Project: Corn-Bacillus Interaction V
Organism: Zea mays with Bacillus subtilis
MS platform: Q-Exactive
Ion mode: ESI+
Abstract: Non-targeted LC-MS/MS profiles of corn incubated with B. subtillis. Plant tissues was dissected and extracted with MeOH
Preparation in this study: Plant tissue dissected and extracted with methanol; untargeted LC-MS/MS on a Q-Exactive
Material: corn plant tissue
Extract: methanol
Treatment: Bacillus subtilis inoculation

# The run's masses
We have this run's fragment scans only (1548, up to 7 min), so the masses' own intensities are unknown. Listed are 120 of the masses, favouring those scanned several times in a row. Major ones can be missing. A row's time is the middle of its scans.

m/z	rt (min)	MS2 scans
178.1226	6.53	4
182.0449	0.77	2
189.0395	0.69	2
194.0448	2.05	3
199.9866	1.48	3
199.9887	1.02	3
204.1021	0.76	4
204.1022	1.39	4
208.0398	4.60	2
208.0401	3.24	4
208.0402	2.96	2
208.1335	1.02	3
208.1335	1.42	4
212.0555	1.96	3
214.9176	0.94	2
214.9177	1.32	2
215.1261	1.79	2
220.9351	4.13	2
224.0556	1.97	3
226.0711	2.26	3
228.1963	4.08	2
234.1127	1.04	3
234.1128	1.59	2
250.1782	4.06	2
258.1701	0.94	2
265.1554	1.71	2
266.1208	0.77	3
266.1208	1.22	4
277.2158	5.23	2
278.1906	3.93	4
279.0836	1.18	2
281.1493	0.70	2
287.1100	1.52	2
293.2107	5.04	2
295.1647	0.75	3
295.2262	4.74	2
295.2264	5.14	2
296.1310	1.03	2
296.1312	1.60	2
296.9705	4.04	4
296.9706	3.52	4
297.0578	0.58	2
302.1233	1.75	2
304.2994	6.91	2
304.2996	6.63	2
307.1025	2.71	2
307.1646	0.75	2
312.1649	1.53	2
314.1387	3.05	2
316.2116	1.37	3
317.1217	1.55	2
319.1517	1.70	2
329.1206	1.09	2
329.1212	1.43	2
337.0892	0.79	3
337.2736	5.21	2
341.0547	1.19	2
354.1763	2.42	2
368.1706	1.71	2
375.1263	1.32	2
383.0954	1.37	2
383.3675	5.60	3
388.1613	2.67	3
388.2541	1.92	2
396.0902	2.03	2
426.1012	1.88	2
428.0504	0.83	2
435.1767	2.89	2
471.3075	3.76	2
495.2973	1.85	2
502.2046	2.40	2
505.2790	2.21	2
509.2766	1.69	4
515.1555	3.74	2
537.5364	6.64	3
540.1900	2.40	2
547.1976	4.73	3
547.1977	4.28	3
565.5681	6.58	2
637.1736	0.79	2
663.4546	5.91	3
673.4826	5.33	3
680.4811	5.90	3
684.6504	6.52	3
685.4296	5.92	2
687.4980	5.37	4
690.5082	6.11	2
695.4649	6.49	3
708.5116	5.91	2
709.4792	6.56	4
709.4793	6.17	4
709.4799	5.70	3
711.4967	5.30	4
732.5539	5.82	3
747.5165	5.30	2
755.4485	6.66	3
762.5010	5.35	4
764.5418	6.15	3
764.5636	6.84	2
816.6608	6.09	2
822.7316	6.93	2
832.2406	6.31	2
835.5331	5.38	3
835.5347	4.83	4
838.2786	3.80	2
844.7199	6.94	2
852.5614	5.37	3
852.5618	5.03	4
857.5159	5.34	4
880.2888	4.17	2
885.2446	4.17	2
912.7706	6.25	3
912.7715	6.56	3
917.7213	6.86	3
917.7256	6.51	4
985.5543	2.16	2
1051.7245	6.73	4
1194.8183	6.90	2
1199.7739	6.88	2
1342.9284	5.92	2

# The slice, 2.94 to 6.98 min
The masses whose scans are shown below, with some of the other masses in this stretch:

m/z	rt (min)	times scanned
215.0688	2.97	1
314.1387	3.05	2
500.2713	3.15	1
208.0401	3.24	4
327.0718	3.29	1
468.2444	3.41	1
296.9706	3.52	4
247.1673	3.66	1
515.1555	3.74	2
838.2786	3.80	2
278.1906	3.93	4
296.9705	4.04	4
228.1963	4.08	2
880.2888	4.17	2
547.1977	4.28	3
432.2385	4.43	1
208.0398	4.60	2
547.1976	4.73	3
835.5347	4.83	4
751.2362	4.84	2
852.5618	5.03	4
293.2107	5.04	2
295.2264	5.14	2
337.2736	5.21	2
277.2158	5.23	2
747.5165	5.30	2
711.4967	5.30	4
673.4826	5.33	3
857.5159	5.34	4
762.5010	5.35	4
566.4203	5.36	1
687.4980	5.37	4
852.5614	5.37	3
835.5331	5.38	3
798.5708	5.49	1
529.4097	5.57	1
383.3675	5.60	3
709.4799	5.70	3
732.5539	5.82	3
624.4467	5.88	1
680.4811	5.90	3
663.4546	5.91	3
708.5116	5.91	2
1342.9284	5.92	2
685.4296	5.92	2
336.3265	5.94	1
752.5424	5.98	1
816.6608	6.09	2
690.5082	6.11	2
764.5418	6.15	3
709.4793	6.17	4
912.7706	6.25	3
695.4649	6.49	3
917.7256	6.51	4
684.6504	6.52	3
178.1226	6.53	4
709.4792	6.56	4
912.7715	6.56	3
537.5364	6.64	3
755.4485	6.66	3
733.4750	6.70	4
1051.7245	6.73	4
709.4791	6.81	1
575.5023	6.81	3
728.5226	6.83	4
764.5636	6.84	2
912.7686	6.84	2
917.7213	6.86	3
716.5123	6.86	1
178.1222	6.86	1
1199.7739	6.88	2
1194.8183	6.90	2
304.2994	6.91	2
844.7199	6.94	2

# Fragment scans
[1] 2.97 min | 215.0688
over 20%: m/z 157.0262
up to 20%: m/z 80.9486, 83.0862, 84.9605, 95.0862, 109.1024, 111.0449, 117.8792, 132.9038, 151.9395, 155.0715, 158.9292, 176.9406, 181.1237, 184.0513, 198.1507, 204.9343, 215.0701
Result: Ion formula probably C11H12NaO3+. Another ion of the same compound would help confirm this.
Assigned peaks: 215.0701 = C11H12NaO3+ (precursor) | 157.0262 = C8H6NaO2+ | 111.0449 = C6H7O2+ | 95.0862 = C7H11+

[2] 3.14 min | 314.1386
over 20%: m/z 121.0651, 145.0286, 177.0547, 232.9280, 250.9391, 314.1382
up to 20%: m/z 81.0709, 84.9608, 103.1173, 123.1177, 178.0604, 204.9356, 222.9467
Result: Composition C18H20NO4+; not identified further. Likely class: Phenols.
Assigned peaks: 314.1382 = C18H20NO4+ (precursor) | 177.0547 = C10H9O3+ | 145.0286 = C9H5O2+ | 121.0651 = C8H9O+ | 81.0709 = C6H9+

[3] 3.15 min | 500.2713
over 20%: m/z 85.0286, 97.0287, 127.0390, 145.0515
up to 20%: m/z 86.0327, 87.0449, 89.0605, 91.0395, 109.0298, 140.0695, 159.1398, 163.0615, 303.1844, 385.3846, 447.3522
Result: Ion formula probably C21H42NO12+.
Assigned peaks: 127.0390 = C6H7O3+ | 97.0287 = C5H5O2+ | 91.0395 = C3H7O3+ | 89.0605 = C4H9O2+ | 87.0449 = C4H7O2+ | 85.0286 = C4H5O2+

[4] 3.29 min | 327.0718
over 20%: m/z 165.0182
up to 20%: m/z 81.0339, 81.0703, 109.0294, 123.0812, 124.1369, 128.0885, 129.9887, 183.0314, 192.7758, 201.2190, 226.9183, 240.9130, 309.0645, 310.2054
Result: Composition C14H15O9+; not identified further.
Assigned peaks: 165.0182 = C8H5O4+ | 109.0294 = C6H5O2+ | 81.0703 = C6H9+ | 81.0339 = C5H5O+

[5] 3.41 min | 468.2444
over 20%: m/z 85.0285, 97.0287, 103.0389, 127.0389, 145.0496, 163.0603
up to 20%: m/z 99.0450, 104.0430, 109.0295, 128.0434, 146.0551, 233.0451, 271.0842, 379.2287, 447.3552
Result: Ion C20H38NO11+, likely [M+NH4]+ of C20H34O11; structure open.
Assigned peaks: 163.0603 = C6H11O5+ | 145.0496 = C6H9O4+ | 127.0389 = C6H7O3+ | 109.0295 = C6H5O2+ | 103.0389 = C4H7O3+ | 99.0450 = C5H7O2+ | 97.0287 = C5H5O2+ | 85.0285 = C4H5O2+

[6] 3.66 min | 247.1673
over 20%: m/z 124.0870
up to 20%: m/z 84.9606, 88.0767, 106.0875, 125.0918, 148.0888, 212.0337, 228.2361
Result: Composition C12H19N6+; not identified further.
Assigned peaks: 124.0870 = C6H10N3+

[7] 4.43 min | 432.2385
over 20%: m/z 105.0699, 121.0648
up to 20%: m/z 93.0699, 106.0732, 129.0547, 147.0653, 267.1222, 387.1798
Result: Ion C24H34NO6+, likely [M+NH4]+ of C24H30O6; structure open.
Assigned peaks: 147.0653 = C6H11O4+ | 129.0547 = C6H9O3+ | 121.0648 = C8H9O+ | 105.0699 = C8H9+ | 93.0699 = C7H9+

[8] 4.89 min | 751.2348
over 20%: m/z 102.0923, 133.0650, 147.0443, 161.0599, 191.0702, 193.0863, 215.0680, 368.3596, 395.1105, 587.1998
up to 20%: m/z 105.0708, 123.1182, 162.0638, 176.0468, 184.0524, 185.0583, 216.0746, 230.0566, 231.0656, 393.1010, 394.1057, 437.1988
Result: Ion C40H40NaO13+, likely [M+Na]+ of C40H40O13; structure open.
Assigned peaks: 395.1105 = C20H20NaO7+ | 394.1057 = C22H18O7+• | 393.1010 = C13H22NaO12+ | 231.0656 = C13H11O4+ | 215.0680 = C11H12NaO3+ | 193.0863 = C11H13O3+ | 191.0702 = C11H11O3+ | 185.0583 = C10H10NaO2+ | 184.0524 = C12H8O2+• | 176.0468 = C10H8O3+• | 161.0599 = C10H9O2+ | 147.0443 = C9H7O2+ | 133.0650 = C9H9O+ | 105.0708 = C8H9+

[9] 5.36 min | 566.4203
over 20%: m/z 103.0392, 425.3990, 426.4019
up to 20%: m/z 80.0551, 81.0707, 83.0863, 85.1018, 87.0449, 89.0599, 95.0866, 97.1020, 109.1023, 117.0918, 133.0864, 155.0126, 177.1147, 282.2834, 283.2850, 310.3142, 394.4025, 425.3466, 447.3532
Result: lysophosphatidylethanolamine; LPE 24:0; C29H60NO7P; [M+H]+. Branching and the place of the chain on the backbone are not determined.
Assigned peaks: 425.3990 = C27H53O3+ | 117.0918 = C6H13O2+ | 103.0392 = C4H7O3+ | 95.0866 = C7H11+ | 87.0449 = C4H7O2+ | 85.1018 = C6H13+ | 81.0707 = C6H9+

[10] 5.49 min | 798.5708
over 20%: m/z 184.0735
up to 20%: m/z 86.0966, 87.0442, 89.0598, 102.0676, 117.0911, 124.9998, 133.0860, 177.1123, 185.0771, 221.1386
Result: Small ions: 133.0860 C6H13O3+, 89.0598 C4H9O2+, 86.0966 C5H12N+.

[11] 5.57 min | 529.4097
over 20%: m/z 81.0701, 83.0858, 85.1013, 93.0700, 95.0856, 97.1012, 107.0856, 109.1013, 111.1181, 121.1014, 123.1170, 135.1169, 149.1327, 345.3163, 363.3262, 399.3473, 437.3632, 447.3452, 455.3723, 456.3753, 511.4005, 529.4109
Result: Ion formula probably C30H57O7+.
Assigned peaks: 529.4109 = C30H57O7+ (precursor) | 511.4005 = C30H55O6+ | 455.3723 = C27H51O5+ | 437.3632 = C27H49O4+ | 399.3473 = C24H47O4+ | 363.3262 = C24H43O2+ | 149.1327 = C11H17+ | 135.1169 = C10H15+ | 123.1170 = C9H15+ | 121.1014 = C9H13+ | 109.1013 = C8H13+ | 107.0856 = C8H11+ | 97.1012 = C7H13+ | 95.0856 = C7H11+ | 93.0700 = C7H9+ | 85.1013 = C6H13+ | 83.0858 = C6H11+ | 81.0701 = C6H9+

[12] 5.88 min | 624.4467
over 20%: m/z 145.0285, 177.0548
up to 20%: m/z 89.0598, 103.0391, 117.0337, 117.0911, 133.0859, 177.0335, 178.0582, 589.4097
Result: Ion C35H62NO8+, likely [M+NH4]+ of C35H58O8; structure open. Likely class: Cinnamic acids and derivatives.
Assigned peaks: 589.4097 = C35H57O7+ | 177.0548 = C10H9O3+ | 145.0285 = C9H5O2+ | 103.0391 = C4H7O3+
Ranked candidates for C35H58O8 [M+NH4]+: COc1cc(C=CC(=O)OCC(O)COC(=O)CCCCCCCCCCCCCCCCCCCCCO)ccc1O (in silico): 11% | COc1cc(C=CC(=O)OCCCCCCCCCCCCCCCCCCCCCC(=O)OCC(O)CO)ccc1O (in silico): 5% | other: 84%

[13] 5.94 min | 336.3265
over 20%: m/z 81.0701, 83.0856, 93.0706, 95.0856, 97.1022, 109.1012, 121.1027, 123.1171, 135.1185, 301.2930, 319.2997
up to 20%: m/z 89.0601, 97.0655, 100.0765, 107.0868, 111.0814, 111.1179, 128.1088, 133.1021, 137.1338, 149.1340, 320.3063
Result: Composition C22H42NO+; not identified further.
Assigned peaks: 319.2997 = C22H39O+ | 133.1021 = C10H13+ | 123.1171 = C9H15+ | 111.1179 = C8H15+ | 111.0814 = C7H11O+ | 109.1012 = C8H13+ | 100.0765 = C5H10NO+ | 97.1022 = C7H13+ | 97.0655 = C6H9O+ | 95.0856 = C7H11+ | 93.0706 = C7H9+ | 83.0856 = C6H11+ | 81.0701 = C6H9+

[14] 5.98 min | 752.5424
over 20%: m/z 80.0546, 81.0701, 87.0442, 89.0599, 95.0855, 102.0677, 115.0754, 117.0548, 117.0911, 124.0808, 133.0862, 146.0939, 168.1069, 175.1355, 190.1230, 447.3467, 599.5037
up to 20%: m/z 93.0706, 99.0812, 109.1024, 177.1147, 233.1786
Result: Small ions: 133.0862 C6H13O3+, 117.0911 C6H13O2+, 117.0548 C5H9O3+, 115.0754 C6H11O2+, 95.0855 C7H11+, 89.0599 C4H9O2+, 87.0442 C4H7O2+, 81.0701 C6H9+. Possible markers: 133.0862 (polyethylene glycol unit), 89.0599 (polyethylene glycol unit).

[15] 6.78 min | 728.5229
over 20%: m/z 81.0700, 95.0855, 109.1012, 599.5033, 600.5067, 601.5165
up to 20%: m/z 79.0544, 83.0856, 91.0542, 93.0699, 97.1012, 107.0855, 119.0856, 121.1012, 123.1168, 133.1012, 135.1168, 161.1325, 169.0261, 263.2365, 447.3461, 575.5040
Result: [M+NH4]+ of C40H71O8P; probably CCCCCC=CCC=CCCCCCCCC(=O)OCC(COP(=O)(O)OC)OC(=O)CCCCCCCC=CCC=CCCCCC or a near isomer.
Assigned peaks: 599.5033 = C39H67O4+ | 575.5040 = C37H67O4+ | 447.3461 = C28H47O4+ | 263.2365 = C18H31O+ | 169.0261 = C4H10O5P+ | 161.1325 = C12H17+ | 135.1168 = C10H15+ | 133.1012 = C10H13+ | 123.1168 = C9H15+ | 121.1012 = C9H13+ | 119.0856 = C9H11+ | 109.1012 = C8H13+ | 107.0855 = C8H11+ | 97.1012 = C7H13+ | 95.0855 = C7H11+ | 93.0699 = C7H9+ | 91.0542 = C7H7+ | 83.0856 = C6H11+ | 81.0700 = C6H9+ | 79.0544 = C6H7+

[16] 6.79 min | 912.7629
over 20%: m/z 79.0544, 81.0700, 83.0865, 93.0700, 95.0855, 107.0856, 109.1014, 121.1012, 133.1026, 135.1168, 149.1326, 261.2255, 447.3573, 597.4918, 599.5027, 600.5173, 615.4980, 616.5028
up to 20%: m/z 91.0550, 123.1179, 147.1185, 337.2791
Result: Composition C57H102NO7+; not identified further. Likely class: Glycerolipids.
Assigned peaks: 615.4980 = C39H67O5+ | 599.5027 = C39H67O4+ | 149.1326 = C11H17+ | 135.1168 = C10H15+ | 121.1012 = C9H13+ | 109.1014 = C8H13+ | 107.0856 = C8H11+ | 95.0855 = C7H11+ | 93.0700 = C7H9+ | 91.0550 = C7H7+ | 83.0865 = C6H11+ | 81.0700 = C6H9+ | 79.0544 = C6H7+

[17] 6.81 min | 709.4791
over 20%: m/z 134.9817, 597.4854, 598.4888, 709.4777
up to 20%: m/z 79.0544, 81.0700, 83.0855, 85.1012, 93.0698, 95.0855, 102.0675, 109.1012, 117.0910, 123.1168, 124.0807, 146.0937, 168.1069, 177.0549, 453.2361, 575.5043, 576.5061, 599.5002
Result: Ion C38H71NaO8P+, likely [M+Na]+ of C38H71O8P; structure open. Likely class: Glycerophospholipids.
Assigned peaks: 709.4777 = C38H71NaO8P+ (precursor) | 599.5002 = C37H68NaO4+ | 575.5043 = C37H67O4+ | 177.0549 = C10H9O3+ | 134.9817 = CH5NaO4P+ | 123.1168 = C9H15+ | 109.1012 = C8H13+ | 95.0855 = C7H11+ | 85.1012 = C6H13+ | 83.0855 = C6H11+ | 81.0700 = C6H9+
Ranked candidates for C38H71O8P [M+Na]+: CCCCCC=CCC=CCCCCCCCC(=O)OC(COC(=O)CCCCCCCCCCCCCCC)COP(=O)(O)OC: 21% | CCCC=CCC=CCCCCCCCC(=O)OC(COC(=O)CCCCCCCCCCCCCCCCC)COP(=O)(O)OC: 4% | CCCCCC=CCC=CCCCCCCCCCC(=O)OC(COC(=O)CCCCCCCCCCCCC)COP(=O)(O)OC: 3% | CCCCCCC=CCC=CCCCCCCCC(=O)OC(COC(=O)CCCCCCCCCCCCCC)COP(=O)(O)OC: 3% | other: 69%

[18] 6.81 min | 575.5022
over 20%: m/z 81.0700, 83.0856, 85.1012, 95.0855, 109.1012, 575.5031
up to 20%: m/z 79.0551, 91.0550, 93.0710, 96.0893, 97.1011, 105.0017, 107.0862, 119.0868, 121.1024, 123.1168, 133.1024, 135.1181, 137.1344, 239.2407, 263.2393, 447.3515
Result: Ion formula probably C37H67O4+. This spectrum alone may not be enough to confirm it.
Assigned peaks: 575.5031 = C37H67O4+ (precursor) | 123.1168 = C9H15+ | 109.1012 = C8H13+ | 107.0862 = C8H11+ | 97.1011 = C7H13+ | 95.0855 = C7H11+ | 91.0550 = C7H7+ | 85.1012 = C6H13+ | 83.0856 = C6H11+ | 81.0700 = C6H9+ | 79.0551 = C6H7+

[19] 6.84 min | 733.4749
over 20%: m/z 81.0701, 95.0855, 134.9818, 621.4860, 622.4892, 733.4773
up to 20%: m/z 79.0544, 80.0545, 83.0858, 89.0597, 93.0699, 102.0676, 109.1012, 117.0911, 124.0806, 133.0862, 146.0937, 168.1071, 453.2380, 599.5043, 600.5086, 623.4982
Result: Small ions: 117.0911 C6H13O2+, 109.1012 C8H13+, 95.0855 C7H11+, 93.0699 C7H9+, 81.0701 C6H9+.

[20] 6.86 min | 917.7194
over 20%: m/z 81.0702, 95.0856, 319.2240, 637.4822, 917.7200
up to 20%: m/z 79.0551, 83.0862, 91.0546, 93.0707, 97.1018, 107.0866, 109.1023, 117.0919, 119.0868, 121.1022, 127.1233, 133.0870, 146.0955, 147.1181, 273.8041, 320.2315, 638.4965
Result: Ion formula probably C57H98NaO7+.
Assigned peaks: 917.7200 = C57H98NaO7+ (precursor) | 319.2240 = C18H32NaO3+ | 121.1022 = C9H13+ | 117.0919 = C6H13O2+ | 97.1018 = C7H13+ | 95.0856 = C7H11+ | 93.0707 = C7H9+ | 91.0546 = C7H7+ | 83.0862 = C6H11+ | 81.0702 = C6H9+ | 79.0551 = C6H7+

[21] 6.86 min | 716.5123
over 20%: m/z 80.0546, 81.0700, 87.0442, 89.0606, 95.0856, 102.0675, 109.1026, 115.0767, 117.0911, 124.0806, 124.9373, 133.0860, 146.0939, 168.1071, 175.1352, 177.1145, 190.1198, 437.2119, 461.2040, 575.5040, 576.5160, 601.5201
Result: Small ions: 133.0860 C6H13O3+, 117.0911 C6H13O2+, 95.0856 C7H11+, 87.0442 C4H7O2+, 81.0700 C6H9+. Possible markers: 133.0860 (polyethylene glycol unit).

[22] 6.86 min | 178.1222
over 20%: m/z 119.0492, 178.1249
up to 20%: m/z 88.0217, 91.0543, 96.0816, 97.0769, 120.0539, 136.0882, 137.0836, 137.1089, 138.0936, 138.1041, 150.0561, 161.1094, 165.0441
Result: Neutral losses: C3H9N to 119.0492. Small ions: 91.0543 C7H7+. Possible markers: 91.0543 (benzyl or tropylium). Candidate ion formulas, none certain: C11H16NO+, score 0.25.

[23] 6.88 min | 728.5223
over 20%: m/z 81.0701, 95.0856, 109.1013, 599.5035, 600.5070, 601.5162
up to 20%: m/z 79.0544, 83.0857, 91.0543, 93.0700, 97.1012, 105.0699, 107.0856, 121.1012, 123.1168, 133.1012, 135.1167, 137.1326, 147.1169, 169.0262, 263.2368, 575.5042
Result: Ion formula probably C40H75NO8P+.
Assigned peaks: 599.5035 = C39H67O4+ | 575.5042 = C37H67O4+ | 263.2368 = C18H31O+ | 169.0262 = C4H10O5P+ | 147.1169 = C11H15+ | 137.1326 = C10H17+ | 135.1167 = C10H15+ | 133.1012 = C10H13+ | 123.1168 = C9H15+ | 121.1012 = C9H13+ | 109.1013 = C8H13+ | 107.0856 = C8H11+ | 105.0699 = C8H9+ | 97.1012 = C7H13+ | 95.0856 = C7H11+ | 93.0700 = C7H9+ | 91.0543 = C7H7+ | 83.0857 = C6H11+ | 81.0701 = C6H9+ | 79.0544 = C6H7+

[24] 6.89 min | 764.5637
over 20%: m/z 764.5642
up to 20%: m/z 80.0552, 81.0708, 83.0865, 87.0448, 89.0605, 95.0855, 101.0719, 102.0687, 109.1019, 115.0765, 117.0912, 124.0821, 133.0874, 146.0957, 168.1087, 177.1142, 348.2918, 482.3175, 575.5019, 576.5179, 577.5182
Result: A weak lead: HexCer 36:2;O3, C42H79NO9, [M+Na]+. A better scan would help confirm this.
Assigned peaks: 764.5642 = C42H79NNaO9+ (precursor) | 146.0957 = C10H12N+ | 117.0912 = C6H13O2+ | 109.1019 = C8H13+ | 95.0855 = C7H11+ | 87.0448 = C4H7O2+ | 83.0865 = C6H11+ | 81.0708 = C6H9+

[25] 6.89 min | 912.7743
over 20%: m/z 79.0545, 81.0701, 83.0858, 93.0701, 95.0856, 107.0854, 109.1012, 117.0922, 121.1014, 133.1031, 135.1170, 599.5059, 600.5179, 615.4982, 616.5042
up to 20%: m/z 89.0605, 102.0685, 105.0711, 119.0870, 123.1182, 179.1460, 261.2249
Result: Small ions: 135.1170 C10H15+, 121.1014 C9H13+, 109.1012 C8H13+, 107.0854 C8H11+, 95.0856 C7H11+, 93.0701 C7H9+, 83.0858 C6H11+, 81.0701 C6H9+, 79.0545 C6H7+.

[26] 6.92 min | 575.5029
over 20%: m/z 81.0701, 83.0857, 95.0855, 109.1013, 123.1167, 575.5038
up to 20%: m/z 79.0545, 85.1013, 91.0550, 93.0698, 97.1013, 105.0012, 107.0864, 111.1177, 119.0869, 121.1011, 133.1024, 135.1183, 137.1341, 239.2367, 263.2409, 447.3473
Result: Candidate ion formulas, none certain: C37H67O4+, score 0.52. Top candidate: [M+H]+ of C37H66O4. Assuming C37H67O4+: assigned ions: 447.3473 C28H47O4+, 239.2367 C16H31O+, 123.1167 C9H15+, 121.1011 C9H13+, 111.1177 C8H15+, 109.1013 C8H13+, 107.0864 C8H11+, 97.1013 C7H13+, 95.0855 C7H11+, 93.0698 C7H9+, 91.0550 C7H7+, 85.1013 C6H13+, 83.0857 C6H11+, 81.0701 C6H9+, 79.0545 C6H7+.

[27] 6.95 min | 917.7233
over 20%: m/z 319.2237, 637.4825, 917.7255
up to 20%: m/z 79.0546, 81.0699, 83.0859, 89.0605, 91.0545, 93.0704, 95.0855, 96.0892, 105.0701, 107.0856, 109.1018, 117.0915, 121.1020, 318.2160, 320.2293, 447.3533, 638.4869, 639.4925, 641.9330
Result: Ion formula probably C57H98NaO7+.
Assigned peaks: 917.7255 = C57H98NaO7+ (precursor) | 638.4869 = C39H67NaO5+• | 319.2237 = C18H32NaO3+ | 121.1020 = C9H13+ | 117.0915 = C6H13O2+ | 109.1018 = C8H13+ | 107.0856 = C8H11+ | 105.0701 = C8H9+ | 95.0855 = C7H11+ | 93.0704 = C7H9+ | 91.0545 = C7H7+ | 83.0859 = C6H11+ | 81.0699 = C6H9+ | 79.0546 = C6H7+

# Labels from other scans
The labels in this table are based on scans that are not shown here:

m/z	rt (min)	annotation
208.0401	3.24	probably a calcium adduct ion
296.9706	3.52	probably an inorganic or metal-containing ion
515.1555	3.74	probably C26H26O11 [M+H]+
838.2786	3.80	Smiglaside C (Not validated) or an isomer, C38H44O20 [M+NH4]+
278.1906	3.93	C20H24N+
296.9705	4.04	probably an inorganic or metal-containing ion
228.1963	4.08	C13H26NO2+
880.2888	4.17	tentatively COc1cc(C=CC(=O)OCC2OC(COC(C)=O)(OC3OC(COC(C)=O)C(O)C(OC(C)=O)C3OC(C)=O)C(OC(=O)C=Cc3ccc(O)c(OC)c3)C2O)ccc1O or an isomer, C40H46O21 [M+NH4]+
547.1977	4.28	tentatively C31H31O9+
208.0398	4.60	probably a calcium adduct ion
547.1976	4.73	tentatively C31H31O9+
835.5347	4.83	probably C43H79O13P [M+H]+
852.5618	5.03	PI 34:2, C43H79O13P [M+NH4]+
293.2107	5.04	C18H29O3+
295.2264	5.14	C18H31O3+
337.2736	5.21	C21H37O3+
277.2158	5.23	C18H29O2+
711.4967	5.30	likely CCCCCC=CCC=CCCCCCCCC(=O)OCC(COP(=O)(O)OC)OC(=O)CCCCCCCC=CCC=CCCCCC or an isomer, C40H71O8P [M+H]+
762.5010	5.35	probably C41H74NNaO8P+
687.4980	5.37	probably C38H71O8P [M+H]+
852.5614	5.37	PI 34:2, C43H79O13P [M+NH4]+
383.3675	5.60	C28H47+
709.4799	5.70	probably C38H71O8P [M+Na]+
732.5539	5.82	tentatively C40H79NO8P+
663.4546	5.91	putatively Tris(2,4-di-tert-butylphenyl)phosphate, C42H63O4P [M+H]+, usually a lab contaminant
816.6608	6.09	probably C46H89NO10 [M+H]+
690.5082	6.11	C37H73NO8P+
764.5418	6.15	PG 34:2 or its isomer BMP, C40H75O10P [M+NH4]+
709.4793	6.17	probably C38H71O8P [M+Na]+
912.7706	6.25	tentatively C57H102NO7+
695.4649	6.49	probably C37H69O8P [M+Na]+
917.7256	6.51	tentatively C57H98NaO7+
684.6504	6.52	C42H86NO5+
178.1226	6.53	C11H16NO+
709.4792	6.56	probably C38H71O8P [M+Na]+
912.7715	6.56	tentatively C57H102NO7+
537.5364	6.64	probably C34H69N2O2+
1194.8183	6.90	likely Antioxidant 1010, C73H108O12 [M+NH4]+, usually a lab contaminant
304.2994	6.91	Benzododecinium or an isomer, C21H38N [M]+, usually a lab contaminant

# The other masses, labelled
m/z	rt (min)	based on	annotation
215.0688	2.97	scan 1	tentatively C11H12NaO3+
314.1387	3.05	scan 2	C18H20NO4+
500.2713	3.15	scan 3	tentatively C21H42NO12+
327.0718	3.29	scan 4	C14H15O9+
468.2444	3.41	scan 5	probably C20H34O11 [M+NH4]+
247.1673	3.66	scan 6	C12H19N6+
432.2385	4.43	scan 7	probably C24H30O6 [M+NH4]+
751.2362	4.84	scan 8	probably C40H40O13 [M+Na]+
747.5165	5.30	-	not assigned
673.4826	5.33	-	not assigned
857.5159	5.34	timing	probably [M+Na]+ of the molecule that gives 852.5614 (PI 34:2)
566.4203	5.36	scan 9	LPE 24:0, C29H60NO7P [M+H]+
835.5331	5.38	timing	probably [M+H]+ of the molecule that gives 852.5614 (PI 34:2)
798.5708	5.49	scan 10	not assigned
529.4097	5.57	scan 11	tentatively C30H57O7+
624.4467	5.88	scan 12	probably C35H58O8 [M+NH4]+
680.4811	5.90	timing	probably [M+NH4]+ of the molecule that gives 663.4546 (putatively Tris(2,4-di-tert-butylphenyl)phosphate), usually a lab contaminant
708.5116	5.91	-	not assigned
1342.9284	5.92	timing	probably [2M+NH4]+ of the molecule that gives 663.4546 (putatively Tris(2,4-di-tert-butylphenyl)phosphate), usually a lab contaminant
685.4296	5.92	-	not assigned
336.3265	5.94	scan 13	C22H42NO+
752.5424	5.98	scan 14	not assigned
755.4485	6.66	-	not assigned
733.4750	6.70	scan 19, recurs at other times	not assigned (perhaps background, or a peak's tail)
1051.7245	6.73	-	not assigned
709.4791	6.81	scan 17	probably C38H71O8P [M+Na]+
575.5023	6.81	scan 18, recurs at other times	tentatively C37H67O4+ (perhaps background, or a peak's tail)
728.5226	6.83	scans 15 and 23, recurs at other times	likely CCCCCC=CCC=CCCCCCCCC(=O)OCC(COP(=O)(O)OC)OC(=O)CCCCCCCC=CCC=CCCCCC or an isomer, C40H71O8P [M+NH4]+ (perhaps background, or a peak's tail)
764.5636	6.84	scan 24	tentatively HexCer 36:2;O3, C42H79NO9 [M+Na]+
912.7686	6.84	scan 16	C57H102NO7+
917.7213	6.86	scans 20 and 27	tentatively C57H98NaO7+
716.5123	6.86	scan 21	not assigned
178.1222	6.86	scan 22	not assigned
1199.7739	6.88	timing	probably [M+Na]+ of the molecule that gives 1194.8183 (likely Antioxidant 1010), usually a lab contaminant
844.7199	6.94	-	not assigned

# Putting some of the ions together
- At 5.37 min, 3 masses probably come from one molecule, PI 34:2 (C43H79O13P): 852.5614 [M+NH4]+, 835.5331 [M+H]+ and 857.5159 [M+Na]+.
- At 5.91 min, 3 masses probably come from one molecule, putatively Tris(2,4-di-tert-butylphenyl)phosphate (C42H63O4P), usually a lab contaminant: 663.4546 [M+H]+, 680.4811 [M+NH4]+ and 1342.9284 [2M+NH4]+.
- At 6.90 min, 2 masses probably come from one molecule, likely Antioxidant 1010 (C73H108O12), usually a lab contaminant: 1194.8183 [M+NH4]+ and 1199.7739 [M+Na]+.